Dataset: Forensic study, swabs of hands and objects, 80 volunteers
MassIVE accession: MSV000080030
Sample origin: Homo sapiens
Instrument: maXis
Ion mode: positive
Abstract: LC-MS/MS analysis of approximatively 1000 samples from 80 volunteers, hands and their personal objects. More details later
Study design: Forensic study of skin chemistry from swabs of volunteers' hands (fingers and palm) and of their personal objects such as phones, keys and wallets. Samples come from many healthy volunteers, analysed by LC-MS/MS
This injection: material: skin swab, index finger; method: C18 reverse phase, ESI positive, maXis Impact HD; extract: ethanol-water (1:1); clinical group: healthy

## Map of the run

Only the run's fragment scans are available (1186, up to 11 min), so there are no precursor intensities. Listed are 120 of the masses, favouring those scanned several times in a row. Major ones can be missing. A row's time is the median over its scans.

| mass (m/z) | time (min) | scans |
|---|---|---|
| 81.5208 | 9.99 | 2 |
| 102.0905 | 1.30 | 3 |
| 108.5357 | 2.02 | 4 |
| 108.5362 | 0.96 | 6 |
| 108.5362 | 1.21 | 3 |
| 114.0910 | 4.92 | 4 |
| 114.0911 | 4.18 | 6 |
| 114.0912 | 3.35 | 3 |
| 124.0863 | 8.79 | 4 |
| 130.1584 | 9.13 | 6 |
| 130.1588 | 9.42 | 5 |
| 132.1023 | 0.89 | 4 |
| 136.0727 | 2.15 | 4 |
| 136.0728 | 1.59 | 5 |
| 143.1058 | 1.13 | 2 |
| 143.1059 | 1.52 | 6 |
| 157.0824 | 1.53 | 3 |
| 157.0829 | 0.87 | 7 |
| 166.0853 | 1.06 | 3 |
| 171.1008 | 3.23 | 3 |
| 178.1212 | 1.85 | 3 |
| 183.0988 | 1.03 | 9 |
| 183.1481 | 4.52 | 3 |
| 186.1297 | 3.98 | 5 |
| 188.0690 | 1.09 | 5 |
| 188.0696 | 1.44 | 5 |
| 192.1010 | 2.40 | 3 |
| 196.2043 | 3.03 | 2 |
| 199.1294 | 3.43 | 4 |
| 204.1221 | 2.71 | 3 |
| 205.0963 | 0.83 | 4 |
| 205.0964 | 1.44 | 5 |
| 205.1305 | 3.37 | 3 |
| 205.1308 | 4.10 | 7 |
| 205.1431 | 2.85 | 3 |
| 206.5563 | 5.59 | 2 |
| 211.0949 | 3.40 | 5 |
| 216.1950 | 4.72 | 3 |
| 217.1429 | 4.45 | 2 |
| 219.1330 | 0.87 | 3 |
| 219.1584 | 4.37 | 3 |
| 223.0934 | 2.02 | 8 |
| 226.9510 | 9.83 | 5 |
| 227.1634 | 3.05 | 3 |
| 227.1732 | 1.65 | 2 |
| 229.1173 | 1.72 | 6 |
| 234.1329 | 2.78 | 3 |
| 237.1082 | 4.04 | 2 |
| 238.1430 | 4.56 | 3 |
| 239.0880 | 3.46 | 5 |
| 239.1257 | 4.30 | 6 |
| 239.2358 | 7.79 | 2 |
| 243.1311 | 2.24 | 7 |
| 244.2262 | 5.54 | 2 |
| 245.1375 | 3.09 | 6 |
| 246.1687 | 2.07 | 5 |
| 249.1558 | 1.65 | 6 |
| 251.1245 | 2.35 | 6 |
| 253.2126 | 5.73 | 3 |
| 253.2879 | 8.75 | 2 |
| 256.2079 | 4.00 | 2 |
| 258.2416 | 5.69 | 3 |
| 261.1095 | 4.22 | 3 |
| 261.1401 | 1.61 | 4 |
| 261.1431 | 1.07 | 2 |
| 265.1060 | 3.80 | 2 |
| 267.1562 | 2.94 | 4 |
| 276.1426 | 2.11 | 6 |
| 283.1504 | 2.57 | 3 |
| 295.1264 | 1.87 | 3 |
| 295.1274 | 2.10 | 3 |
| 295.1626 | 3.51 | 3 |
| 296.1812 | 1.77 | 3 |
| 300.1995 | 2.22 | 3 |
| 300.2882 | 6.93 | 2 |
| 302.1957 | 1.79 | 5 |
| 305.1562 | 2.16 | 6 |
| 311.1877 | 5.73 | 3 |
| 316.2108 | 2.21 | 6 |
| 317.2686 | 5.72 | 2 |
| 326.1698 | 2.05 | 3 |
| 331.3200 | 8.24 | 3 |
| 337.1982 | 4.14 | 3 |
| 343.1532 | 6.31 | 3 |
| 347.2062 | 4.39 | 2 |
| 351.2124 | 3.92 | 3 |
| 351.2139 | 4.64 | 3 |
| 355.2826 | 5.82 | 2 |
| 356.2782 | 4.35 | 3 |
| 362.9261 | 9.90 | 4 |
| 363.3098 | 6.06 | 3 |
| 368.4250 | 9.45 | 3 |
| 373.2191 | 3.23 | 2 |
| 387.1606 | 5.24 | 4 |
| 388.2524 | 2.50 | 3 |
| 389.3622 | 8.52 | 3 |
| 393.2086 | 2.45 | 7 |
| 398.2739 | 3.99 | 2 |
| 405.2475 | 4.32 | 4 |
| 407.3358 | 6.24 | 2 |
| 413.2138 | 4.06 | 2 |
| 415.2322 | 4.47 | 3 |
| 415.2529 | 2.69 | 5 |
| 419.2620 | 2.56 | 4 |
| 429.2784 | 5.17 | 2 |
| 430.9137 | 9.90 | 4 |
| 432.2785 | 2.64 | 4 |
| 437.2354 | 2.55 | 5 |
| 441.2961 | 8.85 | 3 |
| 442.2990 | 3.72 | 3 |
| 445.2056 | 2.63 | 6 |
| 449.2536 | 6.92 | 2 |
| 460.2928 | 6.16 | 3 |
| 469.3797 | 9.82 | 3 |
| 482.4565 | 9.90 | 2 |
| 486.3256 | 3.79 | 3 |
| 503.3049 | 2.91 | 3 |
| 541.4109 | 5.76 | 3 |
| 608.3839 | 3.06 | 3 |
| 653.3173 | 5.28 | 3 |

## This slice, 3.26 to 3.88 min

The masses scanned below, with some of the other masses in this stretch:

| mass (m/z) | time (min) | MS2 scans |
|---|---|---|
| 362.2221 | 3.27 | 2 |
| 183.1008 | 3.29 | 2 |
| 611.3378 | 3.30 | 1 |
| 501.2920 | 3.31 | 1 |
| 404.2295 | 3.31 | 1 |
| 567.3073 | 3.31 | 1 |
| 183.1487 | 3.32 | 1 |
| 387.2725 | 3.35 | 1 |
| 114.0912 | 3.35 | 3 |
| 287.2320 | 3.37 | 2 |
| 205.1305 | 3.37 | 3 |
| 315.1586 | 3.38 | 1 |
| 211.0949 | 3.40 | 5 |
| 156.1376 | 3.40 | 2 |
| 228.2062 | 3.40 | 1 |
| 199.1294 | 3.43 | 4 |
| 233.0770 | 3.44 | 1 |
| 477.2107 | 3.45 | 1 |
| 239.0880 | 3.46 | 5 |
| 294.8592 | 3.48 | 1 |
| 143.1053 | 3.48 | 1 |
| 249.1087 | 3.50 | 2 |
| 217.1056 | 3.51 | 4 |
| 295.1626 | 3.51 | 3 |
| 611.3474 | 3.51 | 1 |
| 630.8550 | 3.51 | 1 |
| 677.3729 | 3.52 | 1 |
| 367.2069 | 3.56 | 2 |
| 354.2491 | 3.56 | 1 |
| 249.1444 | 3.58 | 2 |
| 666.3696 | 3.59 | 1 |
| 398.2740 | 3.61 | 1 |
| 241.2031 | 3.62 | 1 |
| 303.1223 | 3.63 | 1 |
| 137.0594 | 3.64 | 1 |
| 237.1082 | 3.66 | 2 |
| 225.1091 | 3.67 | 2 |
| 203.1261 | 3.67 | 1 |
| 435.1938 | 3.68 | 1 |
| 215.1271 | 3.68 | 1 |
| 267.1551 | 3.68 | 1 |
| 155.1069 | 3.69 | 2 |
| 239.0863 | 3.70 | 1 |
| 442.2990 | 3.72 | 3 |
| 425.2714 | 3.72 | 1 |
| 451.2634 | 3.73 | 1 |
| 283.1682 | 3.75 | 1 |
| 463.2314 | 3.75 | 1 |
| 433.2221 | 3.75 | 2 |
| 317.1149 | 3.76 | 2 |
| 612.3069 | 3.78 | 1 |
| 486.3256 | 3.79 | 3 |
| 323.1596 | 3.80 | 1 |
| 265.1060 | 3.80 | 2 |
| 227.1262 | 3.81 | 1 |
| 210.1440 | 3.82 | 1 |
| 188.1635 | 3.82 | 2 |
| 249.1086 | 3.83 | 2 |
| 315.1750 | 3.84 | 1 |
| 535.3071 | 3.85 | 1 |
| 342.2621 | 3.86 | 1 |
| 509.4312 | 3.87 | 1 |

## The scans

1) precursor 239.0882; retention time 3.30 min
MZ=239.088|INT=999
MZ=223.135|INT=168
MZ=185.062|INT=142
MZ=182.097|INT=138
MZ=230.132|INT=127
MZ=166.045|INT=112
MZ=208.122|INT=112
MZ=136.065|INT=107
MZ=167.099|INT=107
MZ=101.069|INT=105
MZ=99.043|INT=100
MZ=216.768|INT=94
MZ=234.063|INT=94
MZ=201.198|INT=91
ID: Ion formula C10H16NaO5+; adduct and structure open. Another ion of the same compound would help confirm this.

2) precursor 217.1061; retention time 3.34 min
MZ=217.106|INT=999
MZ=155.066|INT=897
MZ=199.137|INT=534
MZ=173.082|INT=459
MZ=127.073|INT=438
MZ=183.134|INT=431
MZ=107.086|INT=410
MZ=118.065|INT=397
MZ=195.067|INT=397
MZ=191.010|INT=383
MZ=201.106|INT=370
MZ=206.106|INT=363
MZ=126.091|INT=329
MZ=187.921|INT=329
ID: Best ion formula, uncertain: C9H14N4NaO+. A better scan would help confirm this.

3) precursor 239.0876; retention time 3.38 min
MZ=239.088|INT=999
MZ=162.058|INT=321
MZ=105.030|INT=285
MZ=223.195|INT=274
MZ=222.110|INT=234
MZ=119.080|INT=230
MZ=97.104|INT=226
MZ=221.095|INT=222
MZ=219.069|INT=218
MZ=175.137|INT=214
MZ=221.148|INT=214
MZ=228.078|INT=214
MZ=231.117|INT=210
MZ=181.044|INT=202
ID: Best ion formula, uncertain: C10H16NaO5+. Another ion of the same compound would help confirm this. Much of the strong signal is not assigned to this ion.

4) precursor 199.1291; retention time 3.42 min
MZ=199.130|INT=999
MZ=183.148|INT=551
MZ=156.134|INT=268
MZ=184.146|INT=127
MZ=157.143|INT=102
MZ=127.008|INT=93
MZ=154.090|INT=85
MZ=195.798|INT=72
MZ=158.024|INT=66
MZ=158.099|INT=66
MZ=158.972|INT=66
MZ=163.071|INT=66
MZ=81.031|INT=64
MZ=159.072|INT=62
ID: No annotation.

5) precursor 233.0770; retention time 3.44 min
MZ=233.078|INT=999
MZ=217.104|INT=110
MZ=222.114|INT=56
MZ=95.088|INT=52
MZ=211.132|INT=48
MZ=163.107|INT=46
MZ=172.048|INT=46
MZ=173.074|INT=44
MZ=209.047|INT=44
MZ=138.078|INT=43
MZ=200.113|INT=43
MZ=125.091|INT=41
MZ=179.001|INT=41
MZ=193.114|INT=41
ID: Best ion formula, uncertain: C11H14NaO4+. Another ion of the same compound would help confirm this.

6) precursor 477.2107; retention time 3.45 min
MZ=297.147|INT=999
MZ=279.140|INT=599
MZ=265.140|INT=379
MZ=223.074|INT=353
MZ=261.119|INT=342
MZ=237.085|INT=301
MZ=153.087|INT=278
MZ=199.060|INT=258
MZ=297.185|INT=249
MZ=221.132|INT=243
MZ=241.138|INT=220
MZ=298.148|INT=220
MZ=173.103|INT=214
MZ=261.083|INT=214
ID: Losses from the precursor: C6H12O6 to 297.147. Best ion formula, uncertain: C25H33O9+. A better scan would help confirm this. Much of the strong signal is not assigned to this ion.

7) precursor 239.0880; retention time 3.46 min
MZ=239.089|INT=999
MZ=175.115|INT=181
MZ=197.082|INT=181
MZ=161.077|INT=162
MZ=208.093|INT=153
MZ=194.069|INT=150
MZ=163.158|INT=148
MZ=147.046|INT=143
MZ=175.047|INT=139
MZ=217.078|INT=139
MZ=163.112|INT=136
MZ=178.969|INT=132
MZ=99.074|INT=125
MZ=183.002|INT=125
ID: Best ion formula, uncertain: C10H16NaO5+. Another ion of the same compound would help confirm this. Much of the strong signal is not assigned to this ion.

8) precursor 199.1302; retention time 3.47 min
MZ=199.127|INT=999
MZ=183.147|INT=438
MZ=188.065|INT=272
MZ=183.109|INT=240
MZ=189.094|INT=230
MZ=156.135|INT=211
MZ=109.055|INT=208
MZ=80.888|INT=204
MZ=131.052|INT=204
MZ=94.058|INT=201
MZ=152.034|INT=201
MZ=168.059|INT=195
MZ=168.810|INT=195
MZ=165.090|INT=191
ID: Unassigned.

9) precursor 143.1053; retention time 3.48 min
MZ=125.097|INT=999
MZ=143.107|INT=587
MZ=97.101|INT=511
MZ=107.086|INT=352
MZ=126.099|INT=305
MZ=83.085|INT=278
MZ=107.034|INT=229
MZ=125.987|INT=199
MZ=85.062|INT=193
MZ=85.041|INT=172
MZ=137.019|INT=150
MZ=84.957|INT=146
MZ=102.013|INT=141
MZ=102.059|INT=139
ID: Losses from the precursor: CH2O2 to 97.101, C2H4O2 to 83.085. Assigned ions: 125.097 C8H13O+, 107.086 C8H11+, 97.101 C7H13+, 83.085 C6H11+. Best ion formula, uncertain: C8H15O2+.

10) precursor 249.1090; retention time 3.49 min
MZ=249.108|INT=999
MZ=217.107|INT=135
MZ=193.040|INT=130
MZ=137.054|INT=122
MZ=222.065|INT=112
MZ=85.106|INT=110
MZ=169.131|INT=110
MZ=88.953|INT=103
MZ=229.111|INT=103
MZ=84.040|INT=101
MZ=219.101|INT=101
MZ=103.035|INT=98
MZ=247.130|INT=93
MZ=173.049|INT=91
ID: Best ion formula, uncertain: C12H18NaO4+. Another ion of the same compound would help confirm this.

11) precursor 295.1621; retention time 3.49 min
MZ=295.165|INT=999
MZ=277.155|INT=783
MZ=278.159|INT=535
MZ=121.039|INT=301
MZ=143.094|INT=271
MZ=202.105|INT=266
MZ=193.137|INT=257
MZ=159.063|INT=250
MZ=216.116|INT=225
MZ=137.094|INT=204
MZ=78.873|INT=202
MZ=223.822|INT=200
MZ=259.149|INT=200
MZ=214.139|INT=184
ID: Best ion formula, uncertain: C15H23N2O4+. A better scan would help confirm this.

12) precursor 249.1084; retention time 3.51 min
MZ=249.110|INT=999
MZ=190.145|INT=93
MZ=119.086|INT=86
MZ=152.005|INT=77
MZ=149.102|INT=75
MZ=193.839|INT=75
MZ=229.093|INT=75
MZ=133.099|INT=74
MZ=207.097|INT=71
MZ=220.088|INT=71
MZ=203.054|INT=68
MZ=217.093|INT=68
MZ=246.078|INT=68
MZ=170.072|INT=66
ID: Losses from the precursor: C2H2O to 207.097. Best ion formula, uncertain: C12H18NaO4+. Another ion of the same compound would help confirm this.

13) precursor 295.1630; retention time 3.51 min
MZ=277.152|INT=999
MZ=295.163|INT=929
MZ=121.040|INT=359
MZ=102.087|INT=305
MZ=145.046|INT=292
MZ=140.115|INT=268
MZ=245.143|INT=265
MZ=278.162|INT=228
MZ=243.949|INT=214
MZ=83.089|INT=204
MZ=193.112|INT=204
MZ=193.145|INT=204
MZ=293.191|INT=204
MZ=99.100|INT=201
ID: Losses from the precursor: H2O to 277.152. Best ion formula, uncertain: C15H23N2O4+. A better scan would help confirm this.

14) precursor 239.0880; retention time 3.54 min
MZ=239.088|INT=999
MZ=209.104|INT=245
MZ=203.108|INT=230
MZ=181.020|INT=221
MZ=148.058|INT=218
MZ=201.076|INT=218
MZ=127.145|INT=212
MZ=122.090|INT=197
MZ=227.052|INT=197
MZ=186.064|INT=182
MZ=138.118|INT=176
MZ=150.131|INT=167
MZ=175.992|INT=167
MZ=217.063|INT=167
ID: Best ion formula, uncertain: C10H16NaO5+. Another ion of the same compound would help confirm this. Much of the strong signal is not assigned to this ion.

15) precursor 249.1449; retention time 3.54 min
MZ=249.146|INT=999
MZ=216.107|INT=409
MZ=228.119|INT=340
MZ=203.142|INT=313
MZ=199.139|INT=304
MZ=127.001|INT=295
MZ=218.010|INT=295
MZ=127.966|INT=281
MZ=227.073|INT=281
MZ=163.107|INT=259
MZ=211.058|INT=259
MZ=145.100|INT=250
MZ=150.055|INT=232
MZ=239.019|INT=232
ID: Best ion formula, uncertain: C13H22NaO3+. A better scan would help confirm this. Much of the strong signal is not assigned to this ion.

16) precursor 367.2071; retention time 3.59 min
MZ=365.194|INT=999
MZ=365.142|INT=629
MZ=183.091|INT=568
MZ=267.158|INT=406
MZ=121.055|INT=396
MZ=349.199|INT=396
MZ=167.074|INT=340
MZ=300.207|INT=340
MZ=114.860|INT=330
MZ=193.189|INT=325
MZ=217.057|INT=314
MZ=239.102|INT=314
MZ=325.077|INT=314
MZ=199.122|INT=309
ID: Losses from the precursor: H2O to 349.199.

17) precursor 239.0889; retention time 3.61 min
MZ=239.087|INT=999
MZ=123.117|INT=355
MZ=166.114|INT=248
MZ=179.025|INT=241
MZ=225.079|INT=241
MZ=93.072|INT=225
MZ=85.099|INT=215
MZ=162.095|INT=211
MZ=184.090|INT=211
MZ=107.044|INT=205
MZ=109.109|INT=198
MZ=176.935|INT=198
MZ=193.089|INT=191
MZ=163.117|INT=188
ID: Best ion formula, uncertain: C10H16NaO5+. Another ion of the same compound would help confirm this. Much of the strong signal is not assigned to this ion.

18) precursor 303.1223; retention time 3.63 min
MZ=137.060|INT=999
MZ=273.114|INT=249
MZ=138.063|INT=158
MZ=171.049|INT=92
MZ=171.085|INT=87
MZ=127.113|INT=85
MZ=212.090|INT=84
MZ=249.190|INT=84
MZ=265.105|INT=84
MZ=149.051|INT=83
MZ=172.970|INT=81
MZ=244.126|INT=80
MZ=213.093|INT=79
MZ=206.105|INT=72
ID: Peaks explained: 265.105 C14H17O5+, 137.060 C8H9O2+. Best ion formula, uncertain: C17H19O5+.

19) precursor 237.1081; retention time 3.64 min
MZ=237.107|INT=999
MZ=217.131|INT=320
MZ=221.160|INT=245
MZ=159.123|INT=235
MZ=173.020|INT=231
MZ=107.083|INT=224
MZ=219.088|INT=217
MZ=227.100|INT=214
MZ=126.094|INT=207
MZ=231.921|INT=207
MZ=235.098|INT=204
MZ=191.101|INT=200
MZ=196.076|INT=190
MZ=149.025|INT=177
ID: Best ion formula, uncertain: C11H18NaO4+. Another ion of the same compound would help confirm this. Much of the strong signal is not assigned to this ion.

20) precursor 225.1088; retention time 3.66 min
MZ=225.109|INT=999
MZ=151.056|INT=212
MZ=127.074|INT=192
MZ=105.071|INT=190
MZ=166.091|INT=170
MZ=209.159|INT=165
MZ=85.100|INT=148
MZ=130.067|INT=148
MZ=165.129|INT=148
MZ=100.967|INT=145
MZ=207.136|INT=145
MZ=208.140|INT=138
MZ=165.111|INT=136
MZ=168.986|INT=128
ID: Ion formula C10H18NaO4+; adduct and structure open. Another ion of the same compound would help confirm this. Much of the strong signal is not assigned to this ion.

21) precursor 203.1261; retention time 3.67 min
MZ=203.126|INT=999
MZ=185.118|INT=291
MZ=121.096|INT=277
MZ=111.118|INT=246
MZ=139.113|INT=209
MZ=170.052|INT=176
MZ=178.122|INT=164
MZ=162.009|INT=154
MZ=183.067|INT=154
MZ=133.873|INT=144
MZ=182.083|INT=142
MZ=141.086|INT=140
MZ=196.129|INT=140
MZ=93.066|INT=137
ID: Ion formula C10H19O4+; adduct and structure open. A better scan would help confirm this. Much of the strong signal is not assigned to this ion.

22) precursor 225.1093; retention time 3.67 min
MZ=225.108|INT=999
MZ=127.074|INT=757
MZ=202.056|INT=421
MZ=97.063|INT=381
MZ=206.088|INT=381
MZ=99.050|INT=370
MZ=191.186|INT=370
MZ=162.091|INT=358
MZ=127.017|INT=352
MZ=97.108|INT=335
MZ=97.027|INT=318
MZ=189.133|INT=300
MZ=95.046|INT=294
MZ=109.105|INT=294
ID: Ion formula C10H18NaO4+; adduct and structure open. Another ion of the same compound would help confirm this. Much of the strong signal is not assigned to this ion.

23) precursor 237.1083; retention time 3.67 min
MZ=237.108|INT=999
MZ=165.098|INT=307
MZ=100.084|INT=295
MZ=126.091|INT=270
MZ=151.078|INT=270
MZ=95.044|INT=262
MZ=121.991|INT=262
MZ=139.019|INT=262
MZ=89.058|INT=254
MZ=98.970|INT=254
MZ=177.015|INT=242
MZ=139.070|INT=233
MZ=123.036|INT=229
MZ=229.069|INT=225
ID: Best ion formula, uncertain: C11H18NaO4+. Another ion of the same compound would help confirm this. Much of the strong signal is not assigned to this ion.

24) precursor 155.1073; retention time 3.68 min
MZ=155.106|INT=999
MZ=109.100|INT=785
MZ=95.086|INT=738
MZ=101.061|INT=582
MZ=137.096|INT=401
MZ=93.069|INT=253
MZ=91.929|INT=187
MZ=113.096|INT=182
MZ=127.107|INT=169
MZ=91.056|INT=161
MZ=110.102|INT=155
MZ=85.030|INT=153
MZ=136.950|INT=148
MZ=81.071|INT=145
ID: Losses from the precursor: H2O to 137.096, C2H2O to 113.096, C2H4O2 to 95.086. Ion formula C9H15O2+; adduct and structure open. A better scan would help confirm this.

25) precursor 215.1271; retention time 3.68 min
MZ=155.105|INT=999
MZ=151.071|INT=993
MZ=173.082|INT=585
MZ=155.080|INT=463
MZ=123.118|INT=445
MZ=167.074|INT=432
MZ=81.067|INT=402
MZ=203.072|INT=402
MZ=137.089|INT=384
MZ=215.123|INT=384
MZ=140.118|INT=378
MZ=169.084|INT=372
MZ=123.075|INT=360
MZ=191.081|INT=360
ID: Best ion formula, uncertain: C11H19O4+. A better scan would help confirm this. Much of the strong signal is not assigned to this ion.

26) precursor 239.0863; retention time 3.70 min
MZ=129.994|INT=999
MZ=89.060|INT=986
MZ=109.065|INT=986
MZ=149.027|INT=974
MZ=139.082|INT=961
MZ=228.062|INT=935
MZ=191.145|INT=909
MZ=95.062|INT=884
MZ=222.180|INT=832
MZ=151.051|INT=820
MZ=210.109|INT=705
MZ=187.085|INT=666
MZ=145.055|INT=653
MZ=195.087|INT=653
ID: Fragments with one fitting formula: 109.065 C7H9O+.

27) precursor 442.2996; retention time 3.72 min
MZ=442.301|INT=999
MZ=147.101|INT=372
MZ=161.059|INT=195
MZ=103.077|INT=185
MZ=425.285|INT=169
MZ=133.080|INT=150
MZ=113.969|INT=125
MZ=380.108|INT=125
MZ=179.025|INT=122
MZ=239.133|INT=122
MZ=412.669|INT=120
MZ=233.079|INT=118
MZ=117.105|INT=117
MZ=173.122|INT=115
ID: Best ion formula, uncertain: C20H44NO9+. Another ion of the same compound would help confirm this.

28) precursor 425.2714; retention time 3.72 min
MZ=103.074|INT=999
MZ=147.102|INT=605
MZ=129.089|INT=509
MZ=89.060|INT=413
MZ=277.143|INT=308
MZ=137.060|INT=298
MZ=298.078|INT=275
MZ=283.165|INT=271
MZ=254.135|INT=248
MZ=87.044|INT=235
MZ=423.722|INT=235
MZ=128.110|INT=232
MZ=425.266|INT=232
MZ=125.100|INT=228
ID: Ion formula C20H41O9+; adduct and structure open. A better scan would help confirm this. Much of the strong signal is not assigned to this ion.

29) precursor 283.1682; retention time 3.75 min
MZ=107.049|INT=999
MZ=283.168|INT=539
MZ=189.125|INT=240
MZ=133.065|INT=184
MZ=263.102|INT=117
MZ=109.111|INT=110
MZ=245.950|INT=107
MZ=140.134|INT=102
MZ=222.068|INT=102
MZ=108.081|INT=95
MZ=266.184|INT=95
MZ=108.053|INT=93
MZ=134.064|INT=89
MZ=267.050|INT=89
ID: C19H23O2+; most likely C19H22O2 as [M+H]+. No structure assigned.

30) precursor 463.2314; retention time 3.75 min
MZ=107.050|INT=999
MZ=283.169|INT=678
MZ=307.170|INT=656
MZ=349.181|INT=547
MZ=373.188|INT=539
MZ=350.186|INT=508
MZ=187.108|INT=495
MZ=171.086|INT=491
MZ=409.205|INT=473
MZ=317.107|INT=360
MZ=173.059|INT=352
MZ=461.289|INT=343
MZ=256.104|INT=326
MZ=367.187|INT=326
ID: Losses from the precursor: C6H12O6 to 283.169. Best ion formula, uncertain: C25H35O8+. A better scan would help confirm this. Much of the strong signal is not assigned to this ion.

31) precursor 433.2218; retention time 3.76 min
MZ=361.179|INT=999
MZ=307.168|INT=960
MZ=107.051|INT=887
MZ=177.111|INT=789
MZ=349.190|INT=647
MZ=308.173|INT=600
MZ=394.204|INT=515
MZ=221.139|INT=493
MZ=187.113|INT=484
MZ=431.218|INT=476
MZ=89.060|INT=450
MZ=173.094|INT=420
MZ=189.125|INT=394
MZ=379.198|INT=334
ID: Ion formula C24H33O7+; adduct and structure open. A better scan would help confirm this. Much of the strong signal is not assigned to this ion.

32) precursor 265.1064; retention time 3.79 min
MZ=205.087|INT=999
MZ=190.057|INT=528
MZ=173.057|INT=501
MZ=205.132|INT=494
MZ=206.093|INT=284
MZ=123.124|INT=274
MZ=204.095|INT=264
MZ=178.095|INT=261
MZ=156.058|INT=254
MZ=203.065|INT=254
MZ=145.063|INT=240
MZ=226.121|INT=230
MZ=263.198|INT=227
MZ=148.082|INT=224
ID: Ion formula C14H17O5+; adduct and structure open. Much of the strong signal is not assigned to this ion.

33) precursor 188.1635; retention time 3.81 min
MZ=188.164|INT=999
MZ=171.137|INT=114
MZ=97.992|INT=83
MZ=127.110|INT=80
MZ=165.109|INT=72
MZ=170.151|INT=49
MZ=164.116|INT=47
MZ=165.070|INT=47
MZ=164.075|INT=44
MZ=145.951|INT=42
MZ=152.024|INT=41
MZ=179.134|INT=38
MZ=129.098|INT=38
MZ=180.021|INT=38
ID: Losses from the precursor: NH3 to 171.137. Best ion formula, uncertain: C10H22NO2+.

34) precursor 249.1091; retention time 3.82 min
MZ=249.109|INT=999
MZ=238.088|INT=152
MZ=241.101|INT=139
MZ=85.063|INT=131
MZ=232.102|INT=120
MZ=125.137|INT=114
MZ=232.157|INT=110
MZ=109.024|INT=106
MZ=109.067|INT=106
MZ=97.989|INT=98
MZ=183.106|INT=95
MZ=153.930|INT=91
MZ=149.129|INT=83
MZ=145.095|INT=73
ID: Best ion formula, uncertain: C12H18NaO4+. A better scan would help confirm this.

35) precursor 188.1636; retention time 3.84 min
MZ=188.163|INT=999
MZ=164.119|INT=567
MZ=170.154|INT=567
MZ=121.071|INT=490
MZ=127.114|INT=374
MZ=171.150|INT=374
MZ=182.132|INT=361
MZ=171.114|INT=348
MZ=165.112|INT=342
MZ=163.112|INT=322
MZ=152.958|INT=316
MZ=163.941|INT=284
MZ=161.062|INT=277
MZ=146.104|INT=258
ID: Losses from the precursor: H2O to 170.154. Best ion formula, uncertain: C10H22NO2+. Much of the strong signal is not assigned to this ion.

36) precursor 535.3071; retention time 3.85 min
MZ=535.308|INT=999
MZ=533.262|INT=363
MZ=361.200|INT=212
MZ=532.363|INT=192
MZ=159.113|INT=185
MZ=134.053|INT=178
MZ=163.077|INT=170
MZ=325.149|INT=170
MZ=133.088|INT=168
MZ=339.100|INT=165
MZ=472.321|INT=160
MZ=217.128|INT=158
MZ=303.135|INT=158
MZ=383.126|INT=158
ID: Best ion formula, uncertain: C24H48NaO11+. Another ion of the same compound would help confirm this. Much of the strong signal is not assigned to this ion.

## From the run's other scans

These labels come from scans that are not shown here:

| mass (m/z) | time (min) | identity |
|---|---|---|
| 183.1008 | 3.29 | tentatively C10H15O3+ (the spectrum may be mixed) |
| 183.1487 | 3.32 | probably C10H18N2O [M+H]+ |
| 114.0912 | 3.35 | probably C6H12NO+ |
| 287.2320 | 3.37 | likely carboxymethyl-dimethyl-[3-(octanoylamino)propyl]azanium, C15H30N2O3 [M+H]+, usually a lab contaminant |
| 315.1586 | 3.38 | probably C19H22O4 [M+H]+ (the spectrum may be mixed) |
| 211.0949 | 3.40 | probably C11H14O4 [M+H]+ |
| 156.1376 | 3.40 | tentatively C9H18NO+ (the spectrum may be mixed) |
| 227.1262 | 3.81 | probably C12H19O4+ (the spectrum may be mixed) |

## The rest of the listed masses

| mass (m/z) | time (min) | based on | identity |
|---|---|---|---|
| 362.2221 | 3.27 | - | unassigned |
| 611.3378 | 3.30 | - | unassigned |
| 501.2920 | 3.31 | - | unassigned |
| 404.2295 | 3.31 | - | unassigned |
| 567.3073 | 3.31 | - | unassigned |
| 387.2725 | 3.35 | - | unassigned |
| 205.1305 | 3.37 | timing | probably [M+Na]+ of the molecule that gives 183.1487 (C10H18N2O) |
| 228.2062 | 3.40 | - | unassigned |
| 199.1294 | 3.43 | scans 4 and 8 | unassigned |
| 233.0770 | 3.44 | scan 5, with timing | probably [M+Na]+ of the molecule that gives 211.0949 (C11H14O4) |
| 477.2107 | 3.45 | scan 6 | tentatively C25H33O9+ (the spectrum may be mixed) |
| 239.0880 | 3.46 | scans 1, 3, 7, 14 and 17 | probably C10H16NaO5+ |
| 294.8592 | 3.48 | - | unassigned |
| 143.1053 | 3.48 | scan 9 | tentatively C8H15O2+ |
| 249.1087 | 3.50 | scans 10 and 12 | tentatively C12H18NaO4+ |
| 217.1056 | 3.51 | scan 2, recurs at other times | tentatively C9H14N4NaO+ (perhaps background, or a peak's tail) |
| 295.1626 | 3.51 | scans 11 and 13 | tentatively C15H23N2O4+ |
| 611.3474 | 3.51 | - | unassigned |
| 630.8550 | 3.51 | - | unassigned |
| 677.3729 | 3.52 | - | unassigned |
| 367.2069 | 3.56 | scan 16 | unassigned |
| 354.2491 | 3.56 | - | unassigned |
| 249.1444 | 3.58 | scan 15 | tentatively C13H22NaO3+ (the spectrum may be mixed) |
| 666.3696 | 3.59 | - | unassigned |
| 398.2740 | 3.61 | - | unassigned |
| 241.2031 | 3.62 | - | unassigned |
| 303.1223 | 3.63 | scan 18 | tentatively C17H19O5+ |
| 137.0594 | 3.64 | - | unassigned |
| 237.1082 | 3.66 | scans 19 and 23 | tentatively C11H18NaO4+ (the spectrum may be mixed) |
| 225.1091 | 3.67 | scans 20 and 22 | probably C10H18NaO4+ (the spectrum may be mixed) |
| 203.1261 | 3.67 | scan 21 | probably C10H19O4+ (the spectrum may be mixed) |
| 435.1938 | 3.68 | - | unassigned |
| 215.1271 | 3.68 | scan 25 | tentatively C11H19O4+ (the spectrum may be mixed) |
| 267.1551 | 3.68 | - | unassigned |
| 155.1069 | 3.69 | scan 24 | probably C9H15O2+ |
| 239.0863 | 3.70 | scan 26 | unassigned |
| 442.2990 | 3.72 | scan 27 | tentatively C20H44NO9+ |
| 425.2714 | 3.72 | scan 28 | probably C20H41O9+ (the spectrum may be mixed) |
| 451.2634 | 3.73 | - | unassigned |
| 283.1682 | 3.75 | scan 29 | probably C19H22O2 [M+H]+ |
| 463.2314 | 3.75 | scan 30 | tentatively C25H35O8+ (the spectrum may be mixed) |
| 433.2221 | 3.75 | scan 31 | probably C24H33O7+ (the spectrum may be mixed) |
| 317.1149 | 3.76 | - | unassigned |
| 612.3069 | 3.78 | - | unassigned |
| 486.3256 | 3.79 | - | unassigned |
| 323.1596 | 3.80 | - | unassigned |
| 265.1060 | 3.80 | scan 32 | probably C14H17O5+ (the spectrum may be mixed) |
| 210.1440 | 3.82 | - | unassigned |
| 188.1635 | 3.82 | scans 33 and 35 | tentatively C10H22NO2+ |
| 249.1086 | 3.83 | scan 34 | tentatively C12H18NaO4+ |
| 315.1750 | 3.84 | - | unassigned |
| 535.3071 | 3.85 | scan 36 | tentatively C24H48NaO11+ (the spectrum may be mixed) |
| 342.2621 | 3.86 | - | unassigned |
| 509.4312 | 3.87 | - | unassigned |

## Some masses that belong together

- At 3.32 min, 2 masses probably come from one molecule, C10H18N2O: 183.1487 [M+H]+ and 205.1305 [M+Na]+.
- At 3.40 min, 2 masses probably come from one molecule, C11H14O4: 211.0949 [M+H]+ and 233.0770 [M+Na]+.